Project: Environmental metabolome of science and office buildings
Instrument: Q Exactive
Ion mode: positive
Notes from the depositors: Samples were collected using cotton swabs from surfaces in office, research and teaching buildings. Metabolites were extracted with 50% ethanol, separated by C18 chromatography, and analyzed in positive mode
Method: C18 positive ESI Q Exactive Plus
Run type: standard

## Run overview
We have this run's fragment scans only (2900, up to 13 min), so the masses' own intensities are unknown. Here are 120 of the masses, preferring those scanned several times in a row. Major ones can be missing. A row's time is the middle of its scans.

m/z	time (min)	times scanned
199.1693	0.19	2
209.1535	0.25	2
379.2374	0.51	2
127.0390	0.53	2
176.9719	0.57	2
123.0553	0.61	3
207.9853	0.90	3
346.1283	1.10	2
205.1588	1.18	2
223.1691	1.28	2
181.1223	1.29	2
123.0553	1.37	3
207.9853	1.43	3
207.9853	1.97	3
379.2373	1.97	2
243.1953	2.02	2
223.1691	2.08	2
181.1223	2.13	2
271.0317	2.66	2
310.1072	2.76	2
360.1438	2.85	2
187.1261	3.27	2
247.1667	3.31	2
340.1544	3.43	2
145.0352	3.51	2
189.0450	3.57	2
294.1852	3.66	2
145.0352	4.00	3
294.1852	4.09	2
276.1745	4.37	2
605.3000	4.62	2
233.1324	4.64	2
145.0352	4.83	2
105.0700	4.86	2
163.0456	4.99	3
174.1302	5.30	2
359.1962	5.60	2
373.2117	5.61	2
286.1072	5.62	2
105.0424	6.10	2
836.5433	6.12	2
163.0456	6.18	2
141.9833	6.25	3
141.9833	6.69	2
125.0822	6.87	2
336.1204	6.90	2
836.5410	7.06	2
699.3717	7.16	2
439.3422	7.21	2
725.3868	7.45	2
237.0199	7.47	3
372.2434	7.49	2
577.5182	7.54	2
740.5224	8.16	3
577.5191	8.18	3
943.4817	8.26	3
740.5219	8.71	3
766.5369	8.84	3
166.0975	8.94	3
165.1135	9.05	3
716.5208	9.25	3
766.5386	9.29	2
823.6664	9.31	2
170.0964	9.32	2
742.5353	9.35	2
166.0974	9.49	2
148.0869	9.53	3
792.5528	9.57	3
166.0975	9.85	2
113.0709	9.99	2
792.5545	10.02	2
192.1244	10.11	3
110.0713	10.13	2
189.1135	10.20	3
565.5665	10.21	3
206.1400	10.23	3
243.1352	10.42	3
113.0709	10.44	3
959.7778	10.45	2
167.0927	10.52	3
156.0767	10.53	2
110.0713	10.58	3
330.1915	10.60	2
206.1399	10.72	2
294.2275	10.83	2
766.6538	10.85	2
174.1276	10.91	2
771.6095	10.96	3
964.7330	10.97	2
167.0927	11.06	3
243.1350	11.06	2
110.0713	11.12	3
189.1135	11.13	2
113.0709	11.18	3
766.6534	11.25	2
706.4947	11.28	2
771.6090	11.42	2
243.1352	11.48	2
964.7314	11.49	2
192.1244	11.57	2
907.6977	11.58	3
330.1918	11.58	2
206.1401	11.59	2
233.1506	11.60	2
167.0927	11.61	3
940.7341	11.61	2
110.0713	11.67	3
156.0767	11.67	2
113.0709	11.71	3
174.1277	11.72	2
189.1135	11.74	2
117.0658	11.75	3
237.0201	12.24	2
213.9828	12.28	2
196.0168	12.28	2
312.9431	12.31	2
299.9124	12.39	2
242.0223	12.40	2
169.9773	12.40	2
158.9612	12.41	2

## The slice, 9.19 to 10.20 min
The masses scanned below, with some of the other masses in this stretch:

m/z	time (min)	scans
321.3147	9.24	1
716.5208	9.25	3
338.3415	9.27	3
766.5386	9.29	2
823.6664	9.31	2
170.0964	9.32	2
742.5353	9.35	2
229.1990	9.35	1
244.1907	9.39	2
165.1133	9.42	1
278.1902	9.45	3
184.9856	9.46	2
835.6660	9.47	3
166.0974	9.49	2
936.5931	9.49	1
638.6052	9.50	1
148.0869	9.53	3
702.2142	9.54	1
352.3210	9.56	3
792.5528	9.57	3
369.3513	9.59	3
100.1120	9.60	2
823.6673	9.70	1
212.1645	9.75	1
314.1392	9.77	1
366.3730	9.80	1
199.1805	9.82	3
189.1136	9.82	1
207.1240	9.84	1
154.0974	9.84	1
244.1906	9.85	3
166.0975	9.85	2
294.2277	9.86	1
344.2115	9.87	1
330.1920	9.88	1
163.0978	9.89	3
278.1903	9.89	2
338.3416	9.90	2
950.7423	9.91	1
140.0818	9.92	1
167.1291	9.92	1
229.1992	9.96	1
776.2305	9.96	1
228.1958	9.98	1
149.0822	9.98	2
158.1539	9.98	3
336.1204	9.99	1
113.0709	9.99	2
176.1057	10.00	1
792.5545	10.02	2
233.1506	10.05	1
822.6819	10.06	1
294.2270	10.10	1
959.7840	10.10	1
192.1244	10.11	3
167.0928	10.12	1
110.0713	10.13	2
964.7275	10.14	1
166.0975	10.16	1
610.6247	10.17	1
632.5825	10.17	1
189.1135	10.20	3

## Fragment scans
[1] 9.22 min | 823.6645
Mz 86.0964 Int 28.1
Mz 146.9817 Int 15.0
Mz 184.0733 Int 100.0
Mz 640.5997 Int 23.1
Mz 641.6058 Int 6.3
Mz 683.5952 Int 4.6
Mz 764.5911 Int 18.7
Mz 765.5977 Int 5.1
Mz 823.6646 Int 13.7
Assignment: The ion is C46H93N2NaO6P+. Estimated probability 0.98. Likely class: Sphingolipids.
Assigned peaks: 86.0964 C5H12N+; 146.9817 C2H5NaO4P+; 640.5997 C41H79NNaO2+; 764.5911 C43H84NNaO6P+ (C3H9N lost); 823.6646 C46H93N2NaO6P+ (precursor)

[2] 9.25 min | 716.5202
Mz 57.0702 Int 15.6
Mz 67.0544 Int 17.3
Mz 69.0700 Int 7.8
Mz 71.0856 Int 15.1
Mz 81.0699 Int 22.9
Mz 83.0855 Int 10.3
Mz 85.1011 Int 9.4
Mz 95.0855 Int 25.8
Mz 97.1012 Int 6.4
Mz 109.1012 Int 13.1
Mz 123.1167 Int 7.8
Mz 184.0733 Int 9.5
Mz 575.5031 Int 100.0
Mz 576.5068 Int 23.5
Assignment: Ion formula probably C39H75NO8P+. Estimated probability 0.79. Likely class: Glycerophospholipids.
Assigned peaks: 57.0702 C4H9+; 67.0544 C5H7+; 69.0700 C5H9+; 71.0856 C5H11+; 81.0699 C6H9+; 83.0855 C6H11+; 85.1011 C6H13+; 95.0855 C7H11+; 97.1012 C7H13+; 109.1012 C8H13+; 123.1167 C9H15+; 184.0733 C5H15NO4P+; 575.5031 C37H67O4+

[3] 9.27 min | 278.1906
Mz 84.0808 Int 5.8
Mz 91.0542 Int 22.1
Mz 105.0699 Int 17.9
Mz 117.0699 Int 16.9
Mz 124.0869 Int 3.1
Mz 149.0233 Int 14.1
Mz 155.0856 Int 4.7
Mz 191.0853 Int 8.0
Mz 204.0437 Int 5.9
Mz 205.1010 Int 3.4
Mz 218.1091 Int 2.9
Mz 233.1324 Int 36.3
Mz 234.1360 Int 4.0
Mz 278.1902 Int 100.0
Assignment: The ion is C20H24N+. Estimated probability 1.00. Likely class: Dibenzocycloheptenes.
Assigned peaks: 84.0808 C5H10N+; 91.0542 C7H7+; 105.0699 C8H9+; 117.0699 C9H9+; 155.0856 C12H11+; 191.0853 C15H11+ (C5H13N lost); 205.1010 C16H13+ (C4H11N lost); 233.1324 C18H17+ (C2H7N lost); 278.1902 C20H24N+ (precursor)

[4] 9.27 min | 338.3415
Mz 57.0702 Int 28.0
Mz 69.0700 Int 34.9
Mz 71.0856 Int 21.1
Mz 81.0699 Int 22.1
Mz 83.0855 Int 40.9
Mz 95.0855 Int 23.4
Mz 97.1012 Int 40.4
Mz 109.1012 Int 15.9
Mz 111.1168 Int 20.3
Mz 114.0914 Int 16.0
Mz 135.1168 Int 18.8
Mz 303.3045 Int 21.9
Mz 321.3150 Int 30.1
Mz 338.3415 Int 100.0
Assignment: C22H43NO, seen as [M+H]+: FA 22:1 amide. Compound class: fatty acid amide.
Assigned peaks: 57.0702 C4H9+; 69.0700 C5H9+; 71.0856 C5H11+; 81.0699 C6H9+; 83.0855 C6H11+; 95.0855 C7H11+; 97.1012 C7H13+; 109.1012 C8H13+; 111.1168 C8H15+; 114.0914 C6H12NO+; 135.1168 C10H15+; 303.3045 C22H39+ (H2O + NH3 lost); 321.3150 C22H41O+ (NH3 lost); 338.3415 C22H44NO+ (precursor)

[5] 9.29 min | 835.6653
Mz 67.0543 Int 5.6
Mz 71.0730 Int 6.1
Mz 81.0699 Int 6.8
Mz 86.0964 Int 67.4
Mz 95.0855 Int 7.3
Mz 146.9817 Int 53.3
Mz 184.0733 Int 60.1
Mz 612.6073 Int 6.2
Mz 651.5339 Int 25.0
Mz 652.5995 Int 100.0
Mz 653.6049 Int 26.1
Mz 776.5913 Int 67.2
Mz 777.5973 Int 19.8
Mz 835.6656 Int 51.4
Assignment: Likely the lipid SM 42:2;O2 (C47H93N2O6P, [M+Na]+). Estimated probability 0.89.
Assigned peaks: 67.0543 C5H7+; 81.0699 C6H9+; 86.0964 C5H12N+; 95.0855 C7H11+; 146.9817 C2H5NaO4P+; 612.6073 C42H78NO+; 652.5995 C42H79NNaO2+; 776.5913 C44H84NNaO6P+ (C3H9N lost); 835.6656 C47H93N2NaO6P+ (precursor)

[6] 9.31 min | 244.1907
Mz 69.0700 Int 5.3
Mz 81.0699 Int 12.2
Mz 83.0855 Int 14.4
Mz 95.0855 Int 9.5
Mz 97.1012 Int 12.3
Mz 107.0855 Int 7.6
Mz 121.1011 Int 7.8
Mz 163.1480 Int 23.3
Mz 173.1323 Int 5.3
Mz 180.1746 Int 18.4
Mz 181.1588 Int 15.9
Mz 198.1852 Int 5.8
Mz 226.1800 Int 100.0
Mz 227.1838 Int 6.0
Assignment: Ion C13H26NO3+, likely [M+H]+ of C13H25NO3; structure open. Estimated probability 0.98. Likely class: Fatty Acyls.
Candidates for C13H25NO3 [M+H]+, with the chance of each: 13-amino-13-oxotridecanoic acid, NC(=O)CCCCCCCCCCCC(=O)O (in silico): 21%; none of these: 79%
Assigned peaks: 69.0700 C5H9+; 81.0699 C6H9+; 83.0855 C6H11+; 95.0855 C7H11+; 97.1012 C7H13+; 107.0855 C8H11+; 121.1011 C9H13+; 163.1480 C12H19+; 173.1323 C13H17+; 180.1746 C12H22N+ (CH2O2 + H2O lost); 181.1588 C12H21O+ (CH5NO2 lost); 198.1852 C12H24NO+ (CH2O2 lost); 226.1800 C13H24NO2+ (H2O lost)

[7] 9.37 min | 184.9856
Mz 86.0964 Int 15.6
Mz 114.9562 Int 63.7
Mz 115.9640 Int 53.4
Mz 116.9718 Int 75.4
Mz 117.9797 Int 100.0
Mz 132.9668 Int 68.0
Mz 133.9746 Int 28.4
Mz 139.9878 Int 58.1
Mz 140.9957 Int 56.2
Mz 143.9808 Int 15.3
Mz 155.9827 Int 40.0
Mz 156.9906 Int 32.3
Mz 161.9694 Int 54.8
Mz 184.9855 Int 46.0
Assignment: Likely inorganic or metal-containing ion. Estimated probability 0.80.

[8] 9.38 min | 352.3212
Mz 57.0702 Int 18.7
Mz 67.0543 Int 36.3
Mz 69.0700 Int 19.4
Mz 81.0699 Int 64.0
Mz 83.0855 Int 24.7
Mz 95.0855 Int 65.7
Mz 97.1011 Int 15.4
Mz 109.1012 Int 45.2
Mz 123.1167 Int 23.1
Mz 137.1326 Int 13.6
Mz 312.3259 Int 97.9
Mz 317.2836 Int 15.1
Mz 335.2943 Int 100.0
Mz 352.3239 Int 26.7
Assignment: The ion is C22H42NO2+. Estimated probability 0.98.
Assigned peaks: 57.0702 C4H9+; 67.0543 C5H7+; 69.0700 C5H9+; 81.0699 C6H9+; 83.0855 C6H11+; 95.0855 C7H11+; 97.1011 C7H13+; 109.1012 C8H13+; 123.1167 C9H15+; 137.1326 C10H17+; 317.2836 C22H37O+ (H2O + NH3 lost); 335.2943 C22H39O2+ (NH3 lost); 352.3239 C22H42NO2+ (precursor)

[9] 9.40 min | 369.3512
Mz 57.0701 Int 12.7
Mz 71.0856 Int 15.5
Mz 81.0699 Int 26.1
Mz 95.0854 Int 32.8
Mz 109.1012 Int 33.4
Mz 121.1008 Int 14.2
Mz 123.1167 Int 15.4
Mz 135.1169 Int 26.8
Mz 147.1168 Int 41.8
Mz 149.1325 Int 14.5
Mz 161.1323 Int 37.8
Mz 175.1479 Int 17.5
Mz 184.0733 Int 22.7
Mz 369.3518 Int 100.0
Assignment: Formula only (level 4): ion C27H45+; adduct uncertain.
Assigned peaks: 57.0701 C4H9+; 71.0856 C5H11+; 81.0699 C6H9+; 95.0854 C7H11+; 109.1012 C8H13+; 121.1008 C9H13+; 123.1167 C9H15+; 135.1169 C10H15+; 147.1168 C11H15+; 149.1325 C11H17+; 161.1323 C12H17+; 175.1479 C13H19+; 369.3518 C27H45+ (precursor)

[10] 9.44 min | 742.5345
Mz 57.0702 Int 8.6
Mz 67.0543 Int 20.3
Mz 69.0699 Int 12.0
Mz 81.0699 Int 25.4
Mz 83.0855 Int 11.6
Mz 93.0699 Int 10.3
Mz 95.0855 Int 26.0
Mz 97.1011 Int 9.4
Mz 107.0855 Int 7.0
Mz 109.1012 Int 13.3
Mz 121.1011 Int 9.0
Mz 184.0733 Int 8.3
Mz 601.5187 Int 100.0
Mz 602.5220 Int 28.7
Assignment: The ion is C41H77NO8P+. Estimated probability 0.99. Likely class: Glycerophospholipids.
Assigned peaks: 57.0702 C4H9+; 67.0543 C5H7+; 69.0699 C5H9+; 81.0699 C6H9+; 83.0855 C6H11+; 93.0699 C7H9+; 95.0855 C7H11+; 97.1011 C7H13+; 107.0855 C8H11+; 109.1012 C8H13+; 121.1011 C9H13+; 184.0733 C5H15NO4P+; 601.5187 C39H69O4+

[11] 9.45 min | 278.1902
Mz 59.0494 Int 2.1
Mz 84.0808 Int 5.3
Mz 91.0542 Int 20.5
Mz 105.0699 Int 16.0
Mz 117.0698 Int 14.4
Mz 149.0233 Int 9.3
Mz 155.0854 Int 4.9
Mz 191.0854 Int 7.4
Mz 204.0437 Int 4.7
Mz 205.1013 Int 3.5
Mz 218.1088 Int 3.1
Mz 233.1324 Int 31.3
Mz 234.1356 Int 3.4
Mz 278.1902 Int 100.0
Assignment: The ion is C20H24N+. Estimated probability 1.00. Likely class: Dibenzocycloheptenes.
Assigned peaks: 84.0808 C5H10N+; 91.0542 C7H7+; 105.0699 C8H9+; 117.0698 C9H9+; 155.0854 C12H11+; 191.0854 C15H11+ (C5H13N lost); 205.1013 C16H13+ (C4H11N lost); 218.1088 C17H14+•; 233.1324 C18H17+ (C2H7N lost); 278.1902 C20H24N+ (precursor)

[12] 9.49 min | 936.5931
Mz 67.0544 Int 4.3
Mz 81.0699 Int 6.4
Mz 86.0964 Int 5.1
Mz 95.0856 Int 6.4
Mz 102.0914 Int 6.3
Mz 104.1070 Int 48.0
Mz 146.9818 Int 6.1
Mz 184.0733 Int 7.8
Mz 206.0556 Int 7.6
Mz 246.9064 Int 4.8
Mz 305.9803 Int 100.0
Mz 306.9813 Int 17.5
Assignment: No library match. Formula: undetermined. Fragments with one fitting formula: 104.1070 C5H14NO+, 102.0914 C5H12NO+, 95.0856 C7H11+, 86.0964 C5H12N+, 81.0699 C6H9+.

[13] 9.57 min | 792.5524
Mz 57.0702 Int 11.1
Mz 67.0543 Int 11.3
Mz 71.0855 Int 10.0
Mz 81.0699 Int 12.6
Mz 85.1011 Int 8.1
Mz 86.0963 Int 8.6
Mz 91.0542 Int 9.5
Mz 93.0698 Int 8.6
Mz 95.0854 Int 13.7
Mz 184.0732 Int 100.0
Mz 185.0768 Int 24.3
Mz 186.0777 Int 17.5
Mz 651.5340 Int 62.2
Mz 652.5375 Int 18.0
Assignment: Ion formula probably C45H79NO8P+. Estimated probability 0.85. Likely class: Glycerophospholipids.
Assigned peaks: 57.0702 C4H9+; 67.0543 C5H7+; 71.0855 C5H11+; 81.0699 C6H9+; 85.1011 C6H13+; 86.0963 C5H12N+; 91.0542 C7H7+; 93.0698 C7H9+; 95.0854 C7H11+; 184.0732 C5H15NO4P+; 651.5340 C43H71O4+

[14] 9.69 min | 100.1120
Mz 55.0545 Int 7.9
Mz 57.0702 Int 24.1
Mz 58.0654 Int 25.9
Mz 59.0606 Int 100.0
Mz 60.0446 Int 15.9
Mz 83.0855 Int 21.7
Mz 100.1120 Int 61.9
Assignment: Ion C6H14N+, likely [M+H]+ of C6H13N; structure open.

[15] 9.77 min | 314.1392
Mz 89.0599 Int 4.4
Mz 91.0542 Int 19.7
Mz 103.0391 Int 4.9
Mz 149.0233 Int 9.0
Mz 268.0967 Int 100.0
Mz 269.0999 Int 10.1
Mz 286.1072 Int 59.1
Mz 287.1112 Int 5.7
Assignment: Likely Coumarin 314, CCOC(=O)c1cc2cc3c4c(c2oc1=O)CCCN4CCC3 or a close isomer (C18H19NO4, [M+H]+). Estimated probability 0.80. Likely class: Coumarins and derivatives.
Candidates for C18H19NO4 [M+H]+, with the chance of each: Coumarin 314, CCOC(=O)c1cc2cc3c4c(c2oc1=O)CCCN4CCC3: 45%; none of these: 55%
Assigned peaks: 91.0542 C7H7+; 103.0391 C4H7O3+; 149.0233 C8H5O3+; 268.0967 C16H14NO3+ (C2H6O lost); 286.1072 C16H16NO4+ (C2H4 lost)

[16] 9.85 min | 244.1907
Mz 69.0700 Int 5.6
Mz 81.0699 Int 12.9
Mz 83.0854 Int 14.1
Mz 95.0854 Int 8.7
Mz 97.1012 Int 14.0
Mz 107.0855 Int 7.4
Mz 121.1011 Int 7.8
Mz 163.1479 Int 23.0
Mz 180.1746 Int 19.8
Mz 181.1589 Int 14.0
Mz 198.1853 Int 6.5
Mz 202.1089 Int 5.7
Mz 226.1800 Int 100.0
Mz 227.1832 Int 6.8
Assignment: Ion C13H26NO3+, likely [M+H]+ of C13H25NO3; structure open. Estimated probability 0.97. Likely class: Fatty Acyls.
Candidates for C13H25NO3 [M+H]+, with the chance of each: 13-amino-13-oxotridecanoic acid, NC(=O)CCCCCCCCCCCC(=O)O (in silico): 21%; none of these: 79%
Assigned peaks: 69.0700 C5H9+; 81.0699 C6H9+; 83.0854 C6H11+; 95.0854 C7H11+; 97.1012 C7H13+; 107.0855 C8H11+; 121.1011 C9H13+; 163.1479 C12H19+; 180.1746 C12H22N+ (CH2O2 + H2O lost); 181.1589 C12H21O+ (CH5NO2 lost); 198.1853 C12H24NO+ (CH2O2 lost); 226.1800 C13H24NO2+ (H2O lost)

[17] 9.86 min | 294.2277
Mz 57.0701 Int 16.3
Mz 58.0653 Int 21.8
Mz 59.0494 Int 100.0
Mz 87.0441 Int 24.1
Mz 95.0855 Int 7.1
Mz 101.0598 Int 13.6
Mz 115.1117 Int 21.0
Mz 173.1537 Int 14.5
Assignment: The ion is C14H32NO5+. Estimated probability 0.92.
Assigned peaks: 57.0701 C4H9+; 59.0494 C3H7O+; 87.0441 C4H7O2+; 95.0855 C7H11+; 101.0598 C5H9O2+; 115.1117 C7H15O+; 173.1537 C10H21O2+

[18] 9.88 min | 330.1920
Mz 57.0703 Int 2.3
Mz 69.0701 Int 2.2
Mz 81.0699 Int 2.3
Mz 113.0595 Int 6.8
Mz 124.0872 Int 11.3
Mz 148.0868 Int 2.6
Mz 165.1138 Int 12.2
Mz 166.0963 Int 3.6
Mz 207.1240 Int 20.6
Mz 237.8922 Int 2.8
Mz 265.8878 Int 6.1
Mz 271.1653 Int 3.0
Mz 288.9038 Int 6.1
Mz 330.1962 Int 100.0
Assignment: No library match. Formula candidates: C17H24N5O2+ 0.14. Fragments with one fitting formula: 165.1138 C8H13N4+, 148.0868 C8H10N3+, 124.0872 C6H10N3+, 113.0595 C6H9O2+, 81.0699 C6H9+, 69.0701 C5H9+, 57.0703 C4H9+.

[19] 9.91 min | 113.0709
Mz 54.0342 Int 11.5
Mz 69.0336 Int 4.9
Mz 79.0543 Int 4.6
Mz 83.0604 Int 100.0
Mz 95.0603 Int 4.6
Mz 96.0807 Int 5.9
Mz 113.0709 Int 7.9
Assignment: The ion is C5H9N2O+. Estimated probability 1.00.
Assigned peaks: 54.0342 C3H4N+ (C2H5NO lost); 69.0336 C4H5O+ (CH4N2 lost); 83.0604 C4H7N2+ (CH2O lost); 95.0603 C5H7N2+ (H2O lost); 113.0709 C5H9N2O+ (precursor)

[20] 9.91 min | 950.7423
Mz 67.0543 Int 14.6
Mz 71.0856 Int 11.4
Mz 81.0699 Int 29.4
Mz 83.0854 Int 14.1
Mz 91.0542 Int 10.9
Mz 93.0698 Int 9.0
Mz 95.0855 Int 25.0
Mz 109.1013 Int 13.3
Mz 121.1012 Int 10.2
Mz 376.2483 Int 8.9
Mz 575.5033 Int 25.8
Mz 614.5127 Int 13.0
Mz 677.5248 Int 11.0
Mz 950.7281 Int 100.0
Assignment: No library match. Formula: undetermined. Fragments with one fitting formula: 121.1012 C9H13+, 109.1013 C8H13+, 95.0855 C7H11+, 93.0698 C7H9+, 91.0542 C7H7+, 83.0854 C6H11+, 81.0699 C6H9+, 71.0856 C5H11+, 67.0543 C5H7+.

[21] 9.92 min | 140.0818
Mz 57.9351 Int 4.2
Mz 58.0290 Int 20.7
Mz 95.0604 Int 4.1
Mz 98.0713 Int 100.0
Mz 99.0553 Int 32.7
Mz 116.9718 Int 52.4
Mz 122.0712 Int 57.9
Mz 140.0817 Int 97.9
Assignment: The ion is C6H10N3O+. Estimated probability 0.99.
Assigned peaks: 58.0290 C2H4NO+ (C4H6N2 lost); 95.0604 C5H7N2+ (CH3NO lost); 98.0713 C4H8N3+ (C2H2O lost); 99.0553 C4H7N2O+ (C2H3N lost); 122.0712 C6H8N3+ (H2O lost); 140.0817 C6H10N3O+ (precursor)

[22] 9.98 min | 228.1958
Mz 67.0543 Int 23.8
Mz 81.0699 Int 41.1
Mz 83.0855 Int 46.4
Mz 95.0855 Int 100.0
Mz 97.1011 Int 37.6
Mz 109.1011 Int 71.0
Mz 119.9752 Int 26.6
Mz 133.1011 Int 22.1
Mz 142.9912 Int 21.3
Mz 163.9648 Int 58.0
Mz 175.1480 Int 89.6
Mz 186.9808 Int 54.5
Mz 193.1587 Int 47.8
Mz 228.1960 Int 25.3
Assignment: The ion is C13H26NO2+. Estimated probability 0.99.
Assigned peaks: 67.0543 C5H7+; 81.0699 C6H9+; 83.0855 C6H11+; 95.0855 C7H11+; 97.1011 C7H13+; 109.1011 C8H13+; 133.1011 C10H13+; 175.1480 C13H19+ (2 H2O + NH3 lost); 193.1587 C13H21O+ (H2O + NH3 lost); 228.1960 C13H26NO2+ (precursor)

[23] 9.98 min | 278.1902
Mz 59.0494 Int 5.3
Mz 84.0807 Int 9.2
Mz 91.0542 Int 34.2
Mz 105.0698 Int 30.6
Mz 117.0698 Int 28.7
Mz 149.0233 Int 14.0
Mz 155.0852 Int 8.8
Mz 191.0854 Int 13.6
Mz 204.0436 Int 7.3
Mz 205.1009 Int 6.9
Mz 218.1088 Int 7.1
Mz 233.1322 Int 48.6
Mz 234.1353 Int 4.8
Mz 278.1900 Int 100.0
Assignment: The ion is C20H24N+. Estimated probability 1.00. Likely class: Dibenzocycloheptenes.
Assigned peaks: 84.0807 C5H10N+; 91.0542 C7H7+; 105.0698 C8H9+; 117.0698 C9H9+; 155.0852 C12H11+; 191.0854 C15H11+ (C5H13N lost); 205.1009 C16H13+ (C4H11N lost); 218.1088 C17H14+•; 233.1322 C18H17+ (C2H7N lost); 278.1900 C20H24N+ (precursor)

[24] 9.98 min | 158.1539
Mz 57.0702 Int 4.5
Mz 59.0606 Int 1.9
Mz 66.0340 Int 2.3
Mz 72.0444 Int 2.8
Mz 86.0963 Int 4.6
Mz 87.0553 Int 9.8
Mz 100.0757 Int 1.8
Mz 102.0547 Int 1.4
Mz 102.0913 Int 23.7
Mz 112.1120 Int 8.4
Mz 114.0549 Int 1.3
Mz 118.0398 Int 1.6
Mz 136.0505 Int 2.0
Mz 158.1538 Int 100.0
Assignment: The ion is C9H20NO+. May be an in-source fragment. Estimated probability 1.00.
Assigned peaks: 57.0702 C4H9+; 72.0444 C3H6NO+ (C6H14 lost); 86.0963 C5H12N+ (C4H8O lost); 100.0757 C5H10NO+ (C4H10 lost); 102.0913 C5H12NO+ (C4H8 lost); 112.1120 C7H14N+ (C2H6O lost); 158.1538 C9H20NO+ (precursor)

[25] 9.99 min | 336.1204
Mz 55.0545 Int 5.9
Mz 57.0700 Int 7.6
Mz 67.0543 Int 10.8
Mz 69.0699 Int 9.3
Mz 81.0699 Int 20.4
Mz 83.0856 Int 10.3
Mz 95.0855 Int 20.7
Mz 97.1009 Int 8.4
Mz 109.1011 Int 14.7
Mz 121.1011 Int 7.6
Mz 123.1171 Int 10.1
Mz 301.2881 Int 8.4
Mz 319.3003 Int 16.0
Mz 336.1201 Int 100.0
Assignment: Tentatively Coumarin 314, CCOC(=O)c1cc2cc3c4c(c2oc1=O)CCCN4CCC3 (C18H19NO4, [M+Na]+). This ion alone may not settle the call. Estimated probability 0.52.
Assigned peaks: 55.0545 C4H7+; 57.0700 C4H9+; 67.0543 C5H7+; 69.0699 C5H9+; 81.0699 C6H9+; 83.0856 C6H11+; 95.0855 C7H11+; 97.1009 C7H13+; 109.1011 C8H13+; 121.1011 C9H13+; 123.1171 C9H15+; 336.1201 C18H19NNaO4+ (precursor)

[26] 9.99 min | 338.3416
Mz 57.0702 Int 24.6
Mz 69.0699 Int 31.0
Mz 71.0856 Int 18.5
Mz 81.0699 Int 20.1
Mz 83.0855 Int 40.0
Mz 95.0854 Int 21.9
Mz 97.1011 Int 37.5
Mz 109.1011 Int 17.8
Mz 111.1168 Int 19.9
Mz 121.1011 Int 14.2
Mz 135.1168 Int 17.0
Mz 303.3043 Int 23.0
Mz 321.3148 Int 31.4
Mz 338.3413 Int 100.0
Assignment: Ion C22H44NO+, likely [M+H]+ of C22H43NO; structure open. Estimated probability 0.95. Likely class: Fatty Acyls.
Assigned peaks: 57.0702 C4H9+; 69.0699 C5H9+; 71.0856 C5H11+; 81.0699 C6H9+; 83.0855 C6H11+; 95.0854 C7H11+; 97.1011 C7H13+; 109.1011 C8H13+; 111.1168 C8H15+; 121.1011 C9H13+; 135.1168 C10H15+; 303.3043 C22H39+ (H2O + NH3 lost); 321.3148 C22H41O+ (NH3 lost); 338.3413 C22H44NO+ (precursor)

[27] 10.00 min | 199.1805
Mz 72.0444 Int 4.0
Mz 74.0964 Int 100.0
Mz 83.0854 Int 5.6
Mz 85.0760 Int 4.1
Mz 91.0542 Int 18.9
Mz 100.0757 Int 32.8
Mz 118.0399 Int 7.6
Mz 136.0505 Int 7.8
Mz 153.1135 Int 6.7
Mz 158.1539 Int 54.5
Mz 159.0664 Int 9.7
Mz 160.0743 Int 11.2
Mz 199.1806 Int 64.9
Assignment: The ion is C11H23N2O+. Estimated probability 0.99. Likely class: Organic carbonic acids and derivatives.
Assigned peaks: 72.0444 C3H6NO+; 74.0964 C4H12N+; 83.0854 C6H11+; 85.0760 C4H9N2+; 91.0542 C7H7+; 100.0757 C5H10NO+ (C6H13N lost); 158.1539 C9H20NO+ (C2H3N lost); 199.1806 C11H23N2O+ (precursor)

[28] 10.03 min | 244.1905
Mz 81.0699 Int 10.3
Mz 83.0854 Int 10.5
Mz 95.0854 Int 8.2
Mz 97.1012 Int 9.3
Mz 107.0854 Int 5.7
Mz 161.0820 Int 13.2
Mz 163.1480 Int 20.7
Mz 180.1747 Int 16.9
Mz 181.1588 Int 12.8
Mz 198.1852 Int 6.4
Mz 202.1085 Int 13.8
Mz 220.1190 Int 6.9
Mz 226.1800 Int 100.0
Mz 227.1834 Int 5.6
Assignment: Ion C13H26NO3+, likely [M+H]+ of C13H25NO3; structure open. Estimated probability 0.95. Likely class: Fatty Acyls.
Candidates for C13H25NO3 [M+H]+, with the chance of each: 13-amino-13-oxotridecanoic acid, NC(=O)CCCCCCCCCCCC(=O)O (in silico): 21%; none of these: 79%
Assigned peaks: 81.0699 C6H9+; 83.0854 C6H11+; 95.0854 C7H11+; 97.1012 C7H13+; 107.0854 C8H11+; 163.1480 C12H19+; 180.1747 C12H22N+ (CH2O2 + H2O lost); 181.1588 C12H21O+ (CH5NO2 lost); 198.1852 C12H24NO+ (CH2O2 lost); 226.1800 C13H24NO2+ (H2O lost)

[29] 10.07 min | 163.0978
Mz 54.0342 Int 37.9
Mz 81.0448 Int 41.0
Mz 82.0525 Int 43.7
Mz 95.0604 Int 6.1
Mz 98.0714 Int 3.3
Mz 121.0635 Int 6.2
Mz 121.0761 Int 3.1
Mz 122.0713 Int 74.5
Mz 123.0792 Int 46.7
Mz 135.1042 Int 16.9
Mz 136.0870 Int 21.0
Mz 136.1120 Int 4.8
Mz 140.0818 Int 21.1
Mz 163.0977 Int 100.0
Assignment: The ion is C8H11N4+. Estimated probability 1.00.
Assigned peaks: 54.0342 C3H4N+; 81.0448 C4H5N2+ (C4H6N2 lost); 95.0604 C5H7N2+ (C3H4N2 lost); 98.0714 C4H8N3+ (C4H3N lost); 121.0761 C7H9N2+ (CH2N2 lost); 122.0713 C6H8N3+ (C2H3N lost); 123.0792 C6H9N3+•; 136.0870 C7H10N3+ (HCN lost); 163.0977 C8H11N4+ (precursor)

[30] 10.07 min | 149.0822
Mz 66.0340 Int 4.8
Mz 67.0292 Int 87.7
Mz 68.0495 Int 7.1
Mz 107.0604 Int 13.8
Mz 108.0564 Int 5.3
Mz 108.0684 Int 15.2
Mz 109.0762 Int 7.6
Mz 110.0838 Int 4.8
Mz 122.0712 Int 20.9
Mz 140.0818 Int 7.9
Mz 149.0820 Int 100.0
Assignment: The ion is C7H9N4+. Estimated probability 1.00.
Assigned peaks: 66.0340 C4H4N+ (C3H5N3 lost); 67.0292 C3H3N2+ (C4H6N2 lost); 68.0495 C4H6N+ (C3H3N3 lost); 107.0604 C6H7N2+ (CH2N2 lost); 108.0564 C5H6N3+ (C2H3N lost); 108.0684 C6H8N2+•; 109.0762 C6H9N2+ (CN2 lost); 122.0712 C6H8N3+ (HCN lost); 149.0820 C7H9N4+ (precursor)

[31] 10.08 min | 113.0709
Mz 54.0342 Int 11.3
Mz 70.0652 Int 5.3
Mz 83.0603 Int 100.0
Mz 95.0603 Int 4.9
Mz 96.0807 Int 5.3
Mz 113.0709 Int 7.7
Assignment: The ion is C5H9N2O+. Estimated probability 1.00.
Assigned peaks: 54.0342 C3H4N+ (C2H5NO lost); 70.0652 C4H8N+ (HNCO lost); 83.0603 C4H7N2+ (CH2O lost); 95.0603 C5H7N2+ (H2O lost); 113.0709 C5H9N2O+ (precursor)

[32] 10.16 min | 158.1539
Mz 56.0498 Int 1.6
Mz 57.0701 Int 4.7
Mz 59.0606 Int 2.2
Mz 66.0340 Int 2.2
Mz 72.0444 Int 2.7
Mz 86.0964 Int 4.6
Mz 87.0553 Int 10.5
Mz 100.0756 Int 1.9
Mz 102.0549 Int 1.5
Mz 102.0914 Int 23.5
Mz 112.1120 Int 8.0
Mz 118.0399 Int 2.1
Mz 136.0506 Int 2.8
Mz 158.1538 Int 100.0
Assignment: Ion C9H20NO+, likely [M+H]+ of C9H19NO; structure open. Estimated probability 0.92.
Assigned peaks: 56.0498 C3H6N+; 57.0701 C4H9+; 72.0444 C3H6NO+ (C6H14 lost); 86.0964 C5H12N+ (C4H8O lost); 100.0756 C5H10NO+ (C4H10 lost); 102.0914 C5H12NO+ (C4H8 lost); 112.1120 C7H14N+ (C2H6O lost); 158.1538 C9H20NO+ (precursor)

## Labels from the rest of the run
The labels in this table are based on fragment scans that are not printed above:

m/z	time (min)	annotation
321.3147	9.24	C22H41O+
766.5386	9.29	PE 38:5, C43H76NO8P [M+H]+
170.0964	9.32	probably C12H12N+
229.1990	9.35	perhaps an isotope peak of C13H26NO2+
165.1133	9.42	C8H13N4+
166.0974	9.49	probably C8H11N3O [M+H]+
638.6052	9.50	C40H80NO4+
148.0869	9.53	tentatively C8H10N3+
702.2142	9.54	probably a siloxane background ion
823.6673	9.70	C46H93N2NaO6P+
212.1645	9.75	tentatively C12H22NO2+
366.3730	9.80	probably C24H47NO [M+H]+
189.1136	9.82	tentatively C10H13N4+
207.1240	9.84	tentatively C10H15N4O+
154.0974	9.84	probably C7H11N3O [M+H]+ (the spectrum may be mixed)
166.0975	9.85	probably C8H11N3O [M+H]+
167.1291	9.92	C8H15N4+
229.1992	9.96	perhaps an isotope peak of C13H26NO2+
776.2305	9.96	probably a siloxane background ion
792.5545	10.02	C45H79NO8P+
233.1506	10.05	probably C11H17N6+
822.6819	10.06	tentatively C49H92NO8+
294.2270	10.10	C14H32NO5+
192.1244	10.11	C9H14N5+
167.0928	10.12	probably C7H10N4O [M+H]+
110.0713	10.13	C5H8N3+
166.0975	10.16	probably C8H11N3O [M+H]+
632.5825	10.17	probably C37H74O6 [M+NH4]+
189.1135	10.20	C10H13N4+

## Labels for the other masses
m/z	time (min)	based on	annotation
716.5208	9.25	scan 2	tentatively C39H75NO8P+
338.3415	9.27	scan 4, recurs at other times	putatively FA 22:1 amide, C22H43NO [M+H]+, usually a lab contaminant (perhaps background, or a peak's tail)
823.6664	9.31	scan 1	C46H93N2NaO6P+
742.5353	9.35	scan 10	C41H77NO8P+
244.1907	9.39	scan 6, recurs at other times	probably C13H25NO3 [M+H]+ (perhaps background, or a peak's tail)
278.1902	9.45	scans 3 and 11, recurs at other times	C20H24N+ (perhaps background, or a peak's tail)
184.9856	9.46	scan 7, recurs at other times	probably an inorganic or metal-containing ion (perhaps background, or a peak's tail)
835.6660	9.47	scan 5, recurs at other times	likely SM 42:2;O2, C47H93N2O6P [M+Na]+ (perhaps background, or a peak's tail)
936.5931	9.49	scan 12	unlabelled
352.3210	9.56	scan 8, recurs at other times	C22H42NO2+ (perhaps background, or a peak's tail)
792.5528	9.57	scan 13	tentatively C45H79NO8P+
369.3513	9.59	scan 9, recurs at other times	C27H45+ (perhaps background, or a peak's tail)
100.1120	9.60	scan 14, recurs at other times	probably C6H13N [M+H]+ (perhaps background, or a peak's tail)
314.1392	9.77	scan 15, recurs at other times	likely Coumarin 314 or an isomer, C18H19NO4 [M+H]+, usually a lab contaminant (perhaps background, or a peak's tail)
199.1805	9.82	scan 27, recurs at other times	C11H23N2O+ (perhaps background, or a peak's tail)
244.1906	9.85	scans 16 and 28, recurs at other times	probably C13H25NO3 [M+H]+ (perhaps background, or a peak's tail)
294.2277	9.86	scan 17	C14H32NO5+
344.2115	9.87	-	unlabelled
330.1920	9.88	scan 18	unlabelled
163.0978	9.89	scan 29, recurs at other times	C8H11N4+ (perhaps background, or a peak's tail)
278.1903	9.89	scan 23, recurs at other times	C20H24N+ (perhaps background, or a peak's tail)
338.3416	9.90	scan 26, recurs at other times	probably C22H43NO [M+H]+ (perhaps background, or a peak's tail)
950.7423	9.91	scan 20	unlabelled
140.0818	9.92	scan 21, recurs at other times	C6H10N3O+ (perhaps background, or a peak's tail)
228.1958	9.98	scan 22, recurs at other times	C13H26NO2+ (perhaps background, or a peak's tail)
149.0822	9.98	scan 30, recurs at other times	C7H9N4+ (perhaps background, or a peak's tail)
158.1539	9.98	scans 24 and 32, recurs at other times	probably C9H19NO [M+H]+ (perhaps background, or a peak's tail)
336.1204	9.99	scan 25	tentatively Coumarin 314, C18H19NO4 [M+Na]+, usually a lab contaminant
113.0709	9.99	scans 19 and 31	C5H9N2O+
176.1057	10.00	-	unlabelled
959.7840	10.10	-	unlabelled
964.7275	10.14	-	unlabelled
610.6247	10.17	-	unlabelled